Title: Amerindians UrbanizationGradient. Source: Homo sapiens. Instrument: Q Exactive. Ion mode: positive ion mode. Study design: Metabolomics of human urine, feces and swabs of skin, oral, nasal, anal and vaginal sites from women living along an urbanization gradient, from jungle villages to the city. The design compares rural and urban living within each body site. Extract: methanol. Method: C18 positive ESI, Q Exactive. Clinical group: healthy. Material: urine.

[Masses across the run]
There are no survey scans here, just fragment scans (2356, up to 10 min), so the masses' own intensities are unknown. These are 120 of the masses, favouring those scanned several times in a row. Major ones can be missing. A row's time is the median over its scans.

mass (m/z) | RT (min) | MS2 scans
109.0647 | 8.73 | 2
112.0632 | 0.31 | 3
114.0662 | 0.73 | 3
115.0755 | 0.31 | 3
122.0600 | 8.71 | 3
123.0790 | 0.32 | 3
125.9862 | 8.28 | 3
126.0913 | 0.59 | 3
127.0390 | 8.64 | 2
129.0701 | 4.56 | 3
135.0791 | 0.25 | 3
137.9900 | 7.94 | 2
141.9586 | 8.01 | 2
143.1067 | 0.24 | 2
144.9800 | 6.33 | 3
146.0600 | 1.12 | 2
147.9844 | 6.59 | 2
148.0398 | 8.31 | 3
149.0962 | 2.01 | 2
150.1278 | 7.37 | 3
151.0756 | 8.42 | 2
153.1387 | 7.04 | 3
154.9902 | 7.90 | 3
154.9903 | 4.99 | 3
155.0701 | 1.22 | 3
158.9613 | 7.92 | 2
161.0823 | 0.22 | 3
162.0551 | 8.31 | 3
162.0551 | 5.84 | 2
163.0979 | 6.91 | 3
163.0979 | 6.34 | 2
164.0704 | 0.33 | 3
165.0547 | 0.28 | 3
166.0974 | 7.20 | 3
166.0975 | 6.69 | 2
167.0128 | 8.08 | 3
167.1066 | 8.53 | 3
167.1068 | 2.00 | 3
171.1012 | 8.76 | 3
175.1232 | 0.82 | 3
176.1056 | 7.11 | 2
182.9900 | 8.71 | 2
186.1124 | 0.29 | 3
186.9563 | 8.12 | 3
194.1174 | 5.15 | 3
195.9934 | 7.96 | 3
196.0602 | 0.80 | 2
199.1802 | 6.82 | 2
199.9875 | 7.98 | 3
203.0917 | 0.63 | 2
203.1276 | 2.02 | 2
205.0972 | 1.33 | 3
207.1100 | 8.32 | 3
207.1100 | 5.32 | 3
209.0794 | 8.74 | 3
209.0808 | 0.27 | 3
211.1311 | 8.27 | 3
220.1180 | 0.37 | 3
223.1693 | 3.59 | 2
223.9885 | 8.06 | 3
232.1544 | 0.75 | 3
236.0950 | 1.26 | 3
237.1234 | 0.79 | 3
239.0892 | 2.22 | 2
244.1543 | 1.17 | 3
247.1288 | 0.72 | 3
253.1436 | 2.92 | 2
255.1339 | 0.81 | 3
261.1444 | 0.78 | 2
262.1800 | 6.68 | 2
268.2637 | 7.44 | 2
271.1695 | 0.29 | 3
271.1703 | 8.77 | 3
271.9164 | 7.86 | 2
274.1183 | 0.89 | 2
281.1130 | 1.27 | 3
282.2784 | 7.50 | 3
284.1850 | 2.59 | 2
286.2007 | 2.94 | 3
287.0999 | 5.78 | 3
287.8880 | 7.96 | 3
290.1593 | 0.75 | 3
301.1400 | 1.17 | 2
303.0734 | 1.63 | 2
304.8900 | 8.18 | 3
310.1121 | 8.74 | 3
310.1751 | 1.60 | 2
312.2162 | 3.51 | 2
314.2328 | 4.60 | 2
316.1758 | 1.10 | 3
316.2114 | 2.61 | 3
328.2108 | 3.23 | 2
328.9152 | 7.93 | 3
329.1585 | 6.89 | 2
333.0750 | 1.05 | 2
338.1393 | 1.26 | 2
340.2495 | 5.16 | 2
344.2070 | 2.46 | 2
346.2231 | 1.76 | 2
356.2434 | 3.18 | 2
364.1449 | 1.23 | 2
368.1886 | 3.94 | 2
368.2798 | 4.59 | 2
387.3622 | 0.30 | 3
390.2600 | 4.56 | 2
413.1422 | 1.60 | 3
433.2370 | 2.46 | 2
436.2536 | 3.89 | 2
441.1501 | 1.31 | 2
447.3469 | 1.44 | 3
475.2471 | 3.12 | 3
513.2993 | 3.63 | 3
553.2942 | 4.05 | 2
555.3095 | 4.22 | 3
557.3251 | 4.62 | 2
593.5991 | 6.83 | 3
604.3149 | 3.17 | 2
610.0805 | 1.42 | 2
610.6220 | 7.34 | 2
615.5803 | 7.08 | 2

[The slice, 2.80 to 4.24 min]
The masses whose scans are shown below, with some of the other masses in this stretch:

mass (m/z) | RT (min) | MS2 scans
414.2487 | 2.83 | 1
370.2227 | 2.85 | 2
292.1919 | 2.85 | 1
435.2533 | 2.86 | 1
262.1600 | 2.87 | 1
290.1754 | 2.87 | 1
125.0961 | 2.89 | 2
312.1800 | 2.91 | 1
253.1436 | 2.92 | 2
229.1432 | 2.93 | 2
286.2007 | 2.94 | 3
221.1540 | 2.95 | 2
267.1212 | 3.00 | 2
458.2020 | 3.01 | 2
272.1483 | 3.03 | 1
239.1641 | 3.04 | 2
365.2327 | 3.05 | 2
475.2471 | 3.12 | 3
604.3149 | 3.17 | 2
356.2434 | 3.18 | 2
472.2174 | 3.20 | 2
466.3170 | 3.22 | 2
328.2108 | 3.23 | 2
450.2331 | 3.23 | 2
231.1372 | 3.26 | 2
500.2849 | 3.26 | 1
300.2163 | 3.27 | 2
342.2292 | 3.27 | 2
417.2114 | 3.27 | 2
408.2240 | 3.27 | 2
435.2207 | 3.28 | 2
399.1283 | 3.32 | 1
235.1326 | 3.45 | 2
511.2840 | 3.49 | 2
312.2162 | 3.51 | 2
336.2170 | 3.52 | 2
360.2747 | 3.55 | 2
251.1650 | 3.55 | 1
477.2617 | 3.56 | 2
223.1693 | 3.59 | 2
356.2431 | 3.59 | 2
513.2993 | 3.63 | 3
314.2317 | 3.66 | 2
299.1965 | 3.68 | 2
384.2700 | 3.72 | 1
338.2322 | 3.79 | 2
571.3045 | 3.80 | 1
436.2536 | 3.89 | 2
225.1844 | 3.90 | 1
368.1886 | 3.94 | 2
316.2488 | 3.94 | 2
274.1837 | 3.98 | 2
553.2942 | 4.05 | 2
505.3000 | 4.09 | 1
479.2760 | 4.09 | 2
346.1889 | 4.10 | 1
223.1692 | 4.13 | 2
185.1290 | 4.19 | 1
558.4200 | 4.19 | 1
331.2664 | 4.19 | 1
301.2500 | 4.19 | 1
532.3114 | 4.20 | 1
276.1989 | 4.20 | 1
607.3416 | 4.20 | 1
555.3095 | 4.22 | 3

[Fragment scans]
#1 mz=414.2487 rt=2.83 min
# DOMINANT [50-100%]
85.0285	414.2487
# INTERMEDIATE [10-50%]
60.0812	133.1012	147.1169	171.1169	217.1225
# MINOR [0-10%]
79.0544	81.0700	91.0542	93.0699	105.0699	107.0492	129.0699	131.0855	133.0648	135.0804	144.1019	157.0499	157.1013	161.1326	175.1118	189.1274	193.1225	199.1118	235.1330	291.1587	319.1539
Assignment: A weak lead: CAR 14:3;O3, C21H35NO7, [M+H]+. Estimated probability 0.54.
Annotated peaks: 60.0812 C3H10N+; 79.0544 C6H7+; 81.0700 C6H9+; 85.0285 C4H5O2+; 91.0542 C7H7+; 93.0699 C7H9+; 105.0699 C8H9+; 107.0492 C7H7O+; 129.0699 C10H9+; 131.0855 C10H11+; 133.0648 C9H9O+; 133.1012 C10H13+; 135.0804 C9H11O+; 144.1019 C7H14NO2+; 147.1169 C11H15+; 157.0499 C7H9O4+; 157.1013 C12H13+; 161.1326 C12H17+; 171.1169 C13H15+; 175.1118 C12H15O+; 189.1274 C13H17O+; 193.1225 C12H17O2+; 199.1118 C14H15O+; 217.1225 C14H17O2+; 235.1330 C14H19O3+; 319.1539 C18H23O5+; 414.2487 C21H36NO7+ (precursor)

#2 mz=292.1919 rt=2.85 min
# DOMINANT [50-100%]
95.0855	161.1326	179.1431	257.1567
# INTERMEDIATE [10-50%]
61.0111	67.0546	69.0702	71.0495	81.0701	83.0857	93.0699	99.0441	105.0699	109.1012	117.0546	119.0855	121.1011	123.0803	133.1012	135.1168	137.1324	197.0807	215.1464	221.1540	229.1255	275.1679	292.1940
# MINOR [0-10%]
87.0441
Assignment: By mass alone: 161.1326 C12H17+, 137.1324 C10H17+, 135.1168 C10H15+, 133.1012 C10H13+, 121.1011 C9H13+, 119.0855 C9H11+, 117.0546 C5H9O3+, 109.1012 C8H13+, 105.0699 C8H9+, 95.0855 C7H11+, 93.0699 C7H9+, 87.0441 C4H7O2+, 83.0857 C6H11+, 81.0701 C6H9+, 71.0495 C4H7O+, 69.0702 C5H9+, 67.0546 C5H7+. No confident formula. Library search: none.

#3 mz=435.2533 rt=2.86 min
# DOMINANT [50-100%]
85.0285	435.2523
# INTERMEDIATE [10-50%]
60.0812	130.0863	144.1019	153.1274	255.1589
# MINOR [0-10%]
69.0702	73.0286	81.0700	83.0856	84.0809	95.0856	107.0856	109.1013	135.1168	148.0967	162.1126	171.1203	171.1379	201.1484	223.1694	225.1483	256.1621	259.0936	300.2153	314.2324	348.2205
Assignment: By mass alone: 85.0285 C4H5O2+, 60.0812 C3H10N+. Possible markers: 85.0285 (the acylcarnitine marker). Ranked ion formulas (unconfirmed): C20H39N2O6S+, score 0.10. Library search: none.

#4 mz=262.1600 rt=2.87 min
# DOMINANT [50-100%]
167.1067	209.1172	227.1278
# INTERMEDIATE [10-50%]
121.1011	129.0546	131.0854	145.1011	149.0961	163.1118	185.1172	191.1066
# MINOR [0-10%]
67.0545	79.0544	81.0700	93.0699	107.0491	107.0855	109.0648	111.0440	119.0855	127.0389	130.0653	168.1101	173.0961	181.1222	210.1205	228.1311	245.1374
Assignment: By mass alone: 131.0854 C10H11+, 81.0700 C6H9+. No confident formula. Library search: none.

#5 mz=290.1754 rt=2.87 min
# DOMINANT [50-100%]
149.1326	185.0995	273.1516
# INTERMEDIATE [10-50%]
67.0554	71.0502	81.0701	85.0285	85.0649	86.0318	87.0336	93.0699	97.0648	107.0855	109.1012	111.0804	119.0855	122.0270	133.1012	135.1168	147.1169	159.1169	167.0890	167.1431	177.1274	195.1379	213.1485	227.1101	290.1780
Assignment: Tentative composition C14H28NO3S+. Estimated probability 0.70.
Annotated peaks: 81.0701 C6H9+; 85.0285 C4H5O2+; 85.0649 C5H9O+; 93.0699 C7H9+; 97.0648 C6H9O+; 107.0855 C8H11+; 109.1012 C8H13+; 111.0804 C7H11O+; 119.0855 C9H11+; 122.0270 C3H8NO2S+; 133.1012 C10H13+; 135.1168 C10H15+; 147.1169 C11H15+; 149.1326 C11H17+; 159.1169 C12H15+; 167.1431 C11H19O+; 177.1274 C12H17O+; 185.0995 C10H17OS+; 195.1379 C12H19O2+; 213.1485 C12H21O3+ (C2H7NS lost); 227.1101 C12H19O2S+; 273.1516 C14H25O3S+ (NH3 lost); 290.1780 C14H28NO3S+ (precursor)

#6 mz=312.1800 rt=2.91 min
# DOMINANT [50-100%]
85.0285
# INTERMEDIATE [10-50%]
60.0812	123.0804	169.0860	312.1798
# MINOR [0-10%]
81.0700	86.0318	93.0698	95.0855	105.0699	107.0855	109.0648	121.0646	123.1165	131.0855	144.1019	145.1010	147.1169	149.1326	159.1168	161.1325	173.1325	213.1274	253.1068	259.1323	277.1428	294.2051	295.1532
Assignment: Tentative composition C16H26NO5+. Estimated probability 0.74.
Annotated peaks: 60.0812 C3H10N+; 85.0285 C4H5O2+; 123.0804 C8H11O+; 144.1019 C7H14NO2+; 169.0860 C9H13O3+; 253.1068 C13H17O5+ (C3H9N lost); 312.1798 C16H26NO5+ (precursor)

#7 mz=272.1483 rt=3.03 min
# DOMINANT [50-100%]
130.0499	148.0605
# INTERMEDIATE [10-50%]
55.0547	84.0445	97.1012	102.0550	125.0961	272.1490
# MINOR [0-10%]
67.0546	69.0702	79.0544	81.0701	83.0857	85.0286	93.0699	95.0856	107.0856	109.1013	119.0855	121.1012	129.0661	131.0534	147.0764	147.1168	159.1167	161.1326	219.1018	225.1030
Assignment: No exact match. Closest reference: 3-hydroxylauroyl glutamic acid, CCCCCCCCCC(O)CC(=O)NC(CCC(=O)O)C(=O)O ([M+H-H2O]+ 328.2118), shifted by -56.0626 (-C4H8). That gives C13H22NO5+. The link is tentative.
Annotated peaks: 55.0547 C4H7+; 67.0546 C5H7+; 69.0702 C5H9+; 79.0544 C6H7+; 81.0701 C6H9+; 83.0857 C6H11+; 84.0445 C4H6NO+; 85.0286 C4H5O2+; 93.0699 C7H9+; 95.0856 C7H11+; 97.1012 C7H13+; 102.0550 C4H8NO2+; 107.0856 C8H11+; 109.1013 C8H13+; 121.1012 C9H13+; 125.0961 C8H13O+; 130.0499 C5H8NO3+; 148.0605 C5H10NO4+; 272.1490 C13H22NO5+ (precursor)

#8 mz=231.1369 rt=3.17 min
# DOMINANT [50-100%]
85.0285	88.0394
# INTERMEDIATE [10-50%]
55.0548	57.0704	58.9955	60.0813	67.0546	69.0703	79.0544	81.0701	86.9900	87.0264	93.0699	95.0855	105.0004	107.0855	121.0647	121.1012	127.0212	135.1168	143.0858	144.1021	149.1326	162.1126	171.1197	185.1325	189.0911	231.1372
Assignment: Tentative composition C15H19O2+. Estimated probability 0.84.
Possible structures for C15H20O3 [M+H-H2O]+ (probability): Atractylenolide III, C=C1CCCC2(C)CC3(O)OC(=O)C(C)=C3CC12 0.10; other 0.90
Annotated peaks: 55.0548 C4H7+; 57.0704 C4H9+; 67.0546 C5H7+; 69.0703 C5H9+; 79.0544 C6H7+; 81.0701 C6H9+; 85.0285 C4H5O2+; 93.0699 C7H9+; 95.0855 C7H11+; 107.0855 C8H11+; 121.0647 C8H9O+; 121.1012 C9H13+; 135.1168 C10H15+ (C5H4O2 lost); 143.0858 C11H11+ (C4H8O2 lost); 149.1326 C11H17+ (C4H2O2 lost); 185.1325 C14H17+ (CH2O2 lost); 189.0911 C12H13O2+ (C3H6 lost); 231.1372 C15H19O2+ (precursor)

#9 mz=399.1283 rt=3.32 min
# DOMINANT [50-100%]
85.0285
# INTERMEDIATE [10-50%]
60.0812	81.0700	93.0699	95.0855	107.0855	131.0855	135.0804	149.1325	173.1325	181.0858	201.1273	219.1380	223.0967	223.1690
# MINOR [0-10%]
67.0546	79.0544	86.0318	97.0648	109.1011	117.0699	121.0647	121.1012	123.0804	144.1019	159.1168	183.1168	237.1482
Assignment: Tentative composition C18H23O10+. Estimated probability 0.57.
Annotated peaks: 67.0546 C5H7+; 79.0544 C6H7+; 81.0700 C6H9+; 85.0285 C4H5O2+; 93.0699 C7H9+; 95.0855 C7H11+; 97.0648 C6H9O+; 107.0855 C8H11+; 109.1011 C8H13+; 117.0699 C9H9+; 121.0647 C8H9O+; 121.1012 C9H13+; 123.0804 C8H11O+; 131.0855 C10H11+; 135.0804 C9H11O+; 149.1325 C11H17+; 159.1168 C12H15+; 173.1325 C13H17+; 181.0858 C10H13O3+; 183.1168 C14H15+; 201.1273 C14H17O+; 219.1380 C14H19O2+; 223.0967 C12H15O4+; 237.1482 C14H21O3+

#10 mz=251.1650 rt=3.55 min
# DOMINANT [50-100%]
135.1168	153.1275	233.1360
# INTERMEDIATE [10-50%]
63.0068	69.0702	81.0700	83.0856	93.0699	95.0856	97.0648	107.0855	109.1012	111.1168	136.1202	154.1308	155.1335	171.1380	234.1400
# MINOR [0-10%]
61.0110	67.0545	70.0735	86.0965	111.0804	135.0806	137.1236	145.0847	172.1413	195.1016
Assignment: Tentative composition C15H23O3+. This scan alone may not settle the call. Estimated probability 0.77.
Annotated peaks: 63.0068 CH3O3+; 67.0545 C5H7+; 69.0702 C5H9+; 81.0700 C6H9+; 83.0856 C6H11+; 93.0699 C7H9+; 95.0856 C7H11+; 97.0648 C6H9O+; 107.0855 C8H11+; 109.1012 C8H13+; 111.0804 C7H11O+; 111.1168 C8H15+; 135.0806 C9H11O+; 135.1168 C10H15+; 153.1275 C10H17O+ (C5H6O2 lost); 171.1380 C10H19O2+ (C5H4O lost); 195.1016 C11H15O3+ (C4H8 lost)

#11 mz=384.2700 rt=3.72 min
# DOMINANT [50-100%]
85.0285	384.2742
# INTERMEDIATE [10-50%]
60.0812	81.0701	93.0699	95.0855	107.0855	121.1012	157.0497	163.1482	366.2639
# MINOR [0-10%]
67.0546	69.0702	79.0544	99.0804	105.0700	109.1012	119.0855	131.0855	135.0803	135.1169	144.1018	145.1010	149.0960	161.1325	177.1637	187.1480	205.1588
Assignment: By mass alone: 163.1482 C12H19+, 161.1325 C12H17+, 145.1010 C11H13+, 131.0855 C10H11+, 121.1012 C9H13+, 119.0855 C9H11+, 109.1012 C8H13+, 107.0855 C8H11+, 105.0700 C8H9+, 95.0855 C7H11+, 93.0699 C7H9+, 85.0285 C4H5O2+, 81.0701 C6H9+, 79.0544 C6H7+, 67.0546 C5H7+, 60.0812 C3H10N+. Possible markers: 85.0285 (the acylcarnitine marker). No confident formula. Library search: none.

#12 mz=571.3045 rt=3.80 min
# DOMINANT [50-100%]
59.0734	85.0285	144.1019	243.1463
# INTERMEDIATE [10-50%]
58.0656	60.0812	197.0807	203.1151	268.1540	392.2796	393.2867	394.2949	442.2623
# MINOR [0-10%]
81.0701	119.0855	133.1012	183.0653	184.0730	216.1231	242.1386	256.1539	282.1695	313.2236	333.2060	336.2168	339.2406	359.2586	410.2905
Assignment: Tentative composition C28H47N2O8S+. Estimated probability 0.61.
Annotated peaks: 58.0656 C3H8N+; 60.0812 C3H10N+; 81.0701 C6H9+; 85.0285 C4H5O2+; 119.0855 C9H11+; 133.1012 C10H13+; 144.1019 C7H14NO2+; 183.0653 C9H11O4+; 197.0807 C10H13O4+; 216.1231 C10H18NO4+; 242.1386 C12H20NO4+; 256.1539 C13H22NO4+; 268.1540 C14H22NO4+; 282.1695 C15H24NO4+; 336.2168 C19H30NO4+; 359.2586 C23H35O3+; 392.2796 C23H38NO4+; 393.2867 C20H41O7+; 394.2949 C23H40NO4+; 410.2905 C23H40NO5+; 442.2623 C23H40NO5S+

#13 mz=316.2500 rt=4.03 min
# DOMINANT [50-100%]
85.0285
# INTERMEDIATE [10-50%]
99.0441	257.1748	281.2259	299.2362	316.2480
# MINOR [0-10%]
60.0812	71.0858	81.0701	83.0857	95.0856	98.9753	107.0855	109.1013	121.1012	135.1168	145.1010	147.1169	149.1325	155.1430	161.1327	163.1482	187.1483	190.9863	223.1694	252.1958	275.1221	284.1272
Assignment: By mass alone: 109.1013 C8H13+, 95.0856 C7H11+, 85.0285 C4H5O2+, 83.0857 C6H11+, 81.0701 C6H9+, 60.0812 C3H10N+. Possible markers: 85.0285 (the acylcarnitine marker). No confident formula. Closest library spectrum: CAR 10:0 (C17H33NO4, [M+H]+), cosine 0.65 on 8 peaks; too weak to name it. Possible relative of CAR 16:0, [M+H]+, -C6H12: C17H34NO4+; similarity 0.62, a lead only.

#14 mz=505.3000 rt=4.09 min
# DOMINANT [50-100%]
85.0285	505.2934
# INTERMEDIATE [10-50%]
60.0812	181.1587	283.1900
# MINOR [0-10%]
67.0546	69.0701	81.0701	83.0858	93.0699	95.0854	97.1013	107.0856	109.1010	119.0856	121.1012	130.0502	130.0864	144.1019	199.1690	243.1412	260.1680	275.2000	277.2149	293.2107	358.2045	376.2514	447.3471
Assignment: By mass alone: 130.0864 C6H12NO2+, 130.0502 C5H8NO3+, 85.0285 C4H5O2+, 83.0858 C6H11+, 81.0701 C6H9+, 60.0812 C3H10N+. Possible markers: 85.0285 (the acylcarnitine marker). No confident formula. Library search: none.

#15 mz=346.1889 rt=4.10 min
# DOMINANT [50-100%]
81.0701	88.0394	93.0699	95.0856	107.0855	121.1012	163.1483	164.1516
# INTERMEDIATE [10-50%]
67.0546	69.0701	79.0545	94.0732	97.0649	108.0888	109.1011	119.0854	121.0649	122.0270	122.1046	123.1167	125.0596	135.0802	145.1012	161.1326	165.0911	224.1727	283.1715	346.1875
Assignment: By mass alone: 163.1483 C12H19+, 161.1326 C12H17+, 145.1012 C11H13+, 123.1167 C9H15+, 121.1012 C9H13+, 119.0854 C9H11+, 109.1011 C8H13+, 107.0855 C8H11+, 97.0649 C6H9O+, 95.0856 C7H11+, 93.0699 C7H9+, 88.0394 C3H6NO2+, 81.0701 C6H9+, 79.0545 C6H7+, 69.0701 C5H9+, 67.0546 C5H7+. No confident formula. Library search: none.

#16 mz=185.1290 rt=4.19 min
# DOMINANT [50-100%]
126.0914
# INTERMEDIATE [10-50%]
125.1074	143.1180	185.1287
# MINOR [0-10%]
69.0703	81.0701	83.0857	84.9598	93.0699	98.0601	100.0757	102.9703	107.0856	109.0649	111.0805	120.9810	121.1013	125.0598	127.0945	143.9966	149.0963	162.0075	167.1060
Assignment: Likely formula C9H16N2O2 ([M+H]+, ion C9H17N2O2+). Estimated probability 0.79.
Possible structures for C9H16N2O2 [M+H]+ (probability): N-[3-(2-oxopyrrolidin-1-yl)propyl]acetamide, CC(=O)NCCCN1CCCC1=O 0.35; other 0.65
Annotated peaks: 83.0857 C6H11+; 98.0601 C5H8NO+ (C4H9NO lost); 100.0757 C5H10NO+ (C4H7NO lost); 109.0649 C7H9O+ (C2H8N2O lost); 125.1074 C7H13N2+ (C2H4O2 lost); 126.0914 C7H12NO+ (C2H5NO lost); 143.1180 C7H15N2O+ (C2H2O lost); 185.1287 C9H17N2O2+ (precursor)

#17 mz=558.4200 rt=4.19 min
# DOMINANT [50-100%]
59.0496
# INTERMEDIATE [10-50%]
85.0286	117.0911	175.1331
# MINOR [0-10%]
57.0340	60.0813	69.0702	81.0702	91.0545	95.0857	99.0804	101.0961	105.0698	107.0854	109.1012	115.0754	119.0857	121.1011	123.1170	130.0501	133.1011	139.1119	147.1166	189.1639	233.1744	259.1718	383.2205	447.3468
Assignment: [M+NH4]+ of C27H56O10, probably PPG (9), CC(O)COC(C)COC(C)COC(C)COC(C)COC(C)COC(C)COC(C)COC(C)CO. Estimated probability 0.88.
Possible structures for C27H56O10 [M+NH4]+ (probability): PPG (9), CC(O)COC(C)COC(C)COC(C)COC(C)COC(C)COC(C)COC(C)COC(C)CO 0.88; other 0.12
Annotated peaks: 57.0340 C3H5O+; 59.0496 C3H7O+; 85.0286 C4H5O2+; 115.0754 C6H11O2+; 117.0911 C6H13O2+; 175.1331 C9H19O3+; 233.1744 C12H25O4+

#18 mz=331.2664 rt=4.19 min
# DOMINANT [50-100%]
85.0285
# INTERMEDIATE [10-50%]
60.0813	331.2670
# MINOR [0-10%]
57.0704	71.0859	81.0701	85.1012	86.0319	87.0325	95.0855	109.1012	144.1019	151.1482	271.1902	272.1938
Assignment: Likely the lipid CAR 11:0 (C18H35NO4, [M+H]+). The selected precursor is its M+1 isotope peak. Estimated probability 0.77.

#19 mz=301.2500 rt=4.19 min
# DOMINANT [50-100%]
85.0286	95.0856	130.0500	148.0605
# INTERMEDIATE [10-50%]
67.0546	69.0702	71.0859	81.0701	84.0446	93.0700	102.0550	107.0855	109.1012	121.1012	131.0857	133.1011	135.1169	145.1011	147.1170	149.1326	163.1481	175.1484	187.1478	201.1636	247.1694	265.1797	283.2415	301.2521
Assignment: By mass alone: 163.1481 C12H19+, 149.1326 C11H17+, 135.1169 C10H15+, 130.0500 C5H8NO3+, 121.1012 C9H13+, 109.1012 C8H13+, 107.0855 C8H11+, 102.0550 C4H8NO2+, 95.0856 C7H11+, 93.0700 C7H9+, 85.0286 C4H5O2+, 84.0446 C4H6NO+, 81.0701 C6H9+, 71.0859 C5H11+, 69.0702 C5H9+, 67.0546 C5H7+. Possible markers: 84.0446 (glutamate or glutamine fragment). No confident formula. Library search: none.

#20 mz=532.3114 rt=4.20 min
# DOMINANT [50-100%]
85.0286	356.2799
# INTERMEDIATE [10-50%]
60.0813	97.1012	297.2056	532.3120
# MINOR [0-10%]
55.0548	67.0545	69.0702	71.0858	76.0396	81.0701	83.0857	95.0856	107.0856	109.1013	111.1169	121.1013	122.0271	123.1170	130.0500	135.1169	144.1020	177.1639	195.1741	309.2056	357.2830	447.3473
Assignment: Tentative composition C26H46NO10+. Estimated probability 0.74.
Annotated peaks: 60.0813 C3H10N+; 69.0702 C5H9+; 83.0857 C6H11+; 85.0286 C4H5O2+; 95.0856 C7H11+; 97.1012 C7H13+; 130.0500 C5H8NO3+; 177.1639 C13H21+; 195.1741 C13H23O+; 297.2056 C17H29O4+; 356.2799 C20H38NO4+; 532.3120 C26H46NO10+ (precursor)

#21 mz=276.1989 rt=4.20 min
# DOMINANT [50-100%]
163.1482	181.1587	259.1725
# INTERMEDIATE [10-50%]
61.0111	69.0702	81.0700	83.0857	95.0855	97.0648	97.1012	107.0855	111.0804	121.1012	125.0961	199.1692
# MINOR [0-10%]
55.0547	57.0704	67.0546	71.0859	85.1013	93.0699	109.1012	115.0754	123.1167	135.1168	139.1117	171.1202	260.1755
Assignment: Neutral losses: NH3 to 259.1725. Ranked ion formulas (unconfirmed): C14H30NO2S+, score 0.90. Top candidate: [M+H]+ of C14H29NO2S. Under C14H30NO2S+: assigned product ions: 259.1725 C14H27O2S+, 199.1692 C12H23O2+, 181.1587 C12H21O+, 171.1202 C10H19S+, 163.1482 C12H19+, 139.1117 C9H15O+, 135.1168 C10H15+, 125.0961 C8H13O+, 123.1167 C9H15+, 121.1012 C9H13+, 115.0754 C6H11O2+, 111.0804 C7H11O+, 109.1012 C8H13+, 107.0855 C8H11+, 97.1012 C7H13+, 97.0648 C6H9O+, 95.0855 C7H11+, 93.0699 C7H9+, 83.0857 C6H11+, 81.0700 C6H9+, 71.0859 C5H11+, 69.0702 C5H9+, 67.0546 C5H7+, 61.0111 C2H5S+, 57.0704 C4H9+, 55.0547 C4H7+. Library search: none.

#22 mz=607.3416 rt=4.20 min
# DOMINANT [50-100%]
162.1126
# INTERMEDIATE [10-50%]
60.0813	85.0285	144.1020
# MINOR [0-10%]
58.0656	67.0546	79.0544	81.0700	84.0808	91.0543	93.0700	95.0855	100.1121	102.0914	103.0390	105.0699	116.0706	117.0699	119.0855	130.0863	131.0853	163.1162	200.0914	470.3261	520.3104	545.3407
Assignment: By mass alone: 103.0390 C4H7O3+, 85.0285 C4H5O2+, 60.0813 C3H10N+. Possible markers: 85.0285 (the acylcarnitine marker). Ranked ion formulas (unconfirmed): C28H51N2O12+, score 0.10. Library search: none.

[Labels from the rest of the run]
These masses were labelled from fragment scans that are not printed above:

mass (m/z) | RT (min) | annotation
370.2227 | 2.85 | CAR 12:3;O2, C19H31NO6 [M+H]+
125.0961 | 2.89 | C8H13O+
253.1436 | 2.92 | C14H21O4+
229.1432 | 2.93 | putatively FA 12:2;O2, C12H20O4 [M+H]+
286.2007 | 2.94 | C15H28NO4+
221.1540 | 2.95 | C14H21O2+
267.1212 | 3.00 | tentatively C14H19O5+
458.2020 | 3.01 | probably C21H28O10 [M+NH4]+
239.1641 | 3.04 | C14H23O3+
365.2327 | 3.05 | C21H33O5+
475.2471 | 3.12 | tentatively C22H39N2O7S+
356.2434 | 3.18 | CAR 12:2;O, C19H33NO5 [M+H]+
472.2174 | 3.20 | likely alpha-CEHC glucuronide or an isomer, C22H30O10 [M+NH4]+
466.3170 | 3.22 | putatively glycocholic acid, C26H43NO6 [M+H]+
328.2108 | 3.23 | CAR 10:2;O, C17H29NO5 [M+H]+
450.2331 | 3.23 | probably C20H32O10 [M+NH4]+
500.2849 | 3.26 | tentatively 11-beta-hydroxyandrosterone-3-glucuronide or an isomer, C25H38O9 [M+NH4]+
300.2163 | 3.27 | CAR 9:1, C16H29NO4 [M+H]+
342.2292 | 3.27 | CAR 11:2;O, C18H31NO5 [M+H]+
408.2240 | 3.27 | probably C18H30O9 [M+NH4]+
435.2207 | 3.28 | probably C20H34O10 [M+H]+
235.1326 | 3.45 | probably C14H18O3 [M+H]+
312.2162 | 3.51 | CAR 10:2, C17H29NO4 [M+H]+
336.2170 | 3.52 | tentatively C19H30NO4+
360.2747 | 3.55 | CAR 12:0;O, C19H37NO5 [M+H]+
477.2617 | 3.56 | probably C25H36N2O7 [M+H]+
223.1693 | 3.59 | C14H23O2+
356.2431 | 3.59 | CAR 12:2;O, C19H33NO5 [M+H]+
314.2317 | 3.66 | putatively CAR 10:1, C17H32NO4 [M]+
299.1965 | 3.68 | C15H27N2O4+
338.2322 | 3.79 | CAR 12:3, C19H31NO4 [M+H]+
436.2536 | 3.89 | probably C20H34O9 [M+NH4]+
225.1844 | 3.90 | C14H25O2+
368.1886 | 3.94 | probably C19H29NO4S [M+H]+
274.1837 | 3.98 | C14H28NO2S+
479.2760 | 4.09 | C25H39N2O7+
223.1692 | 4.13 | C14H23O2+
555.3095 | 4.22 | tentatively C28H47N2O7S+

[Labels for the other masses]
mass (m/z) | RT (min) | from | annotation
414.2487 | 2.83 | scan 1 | tentatively CAR 14:3;O3, C21H35NO7 [M+H]+
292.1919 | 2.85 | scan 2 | unknown
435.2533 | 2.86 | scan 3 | unknown
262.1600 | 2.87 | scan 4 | unknown
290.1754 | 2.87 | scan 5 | tentatively C14H28NO3S+
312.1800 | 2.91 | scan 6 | tentatively C16H26NO5+
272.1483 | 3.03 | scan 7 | C13H22NO5+
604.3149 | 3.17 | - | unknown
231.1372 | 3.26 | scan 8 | tentatively C15H19O2+
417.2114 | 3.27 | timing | probably [M+H-H2O]+ of the molecule that gives 435.2207 (C20H34O10)
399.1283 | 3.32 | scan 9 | tentatively C18H23O10+
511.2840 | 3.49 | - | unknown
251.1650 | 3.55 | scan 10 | tentatively C15H23O3+
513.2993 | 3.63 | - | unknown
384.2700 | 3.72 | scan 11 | unknown
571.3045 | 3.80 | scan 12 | tentatively C28H47N2O8S+
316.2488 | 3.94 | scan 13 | unknown
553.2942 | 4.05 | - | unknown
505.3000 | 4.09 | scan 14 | unknown
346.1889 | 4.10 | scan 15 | unknown
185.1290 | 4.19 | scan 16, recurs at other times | probably C9H16N2O2 [M+H]+ (perhaps background, or a peak's tail)
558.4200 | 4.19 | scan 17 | likely PPG (9), C27H56O10 [M+NH4]+, usually a lab contaminant
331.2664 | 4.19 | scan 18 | perhaps an isotope peak of C18H36NO4+
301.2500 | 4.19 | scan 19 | unknown
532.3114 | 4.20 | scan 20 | tentatively C26H46NO10+
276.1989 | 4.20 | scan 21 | unknown
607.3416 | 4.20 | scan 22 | unknown

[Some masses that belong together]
- At 3.28 min, 2 masses probably come from one molecule, C20H34O10: 435.2207 [M+H]+ and 417.2114 [M+H-H2O]+.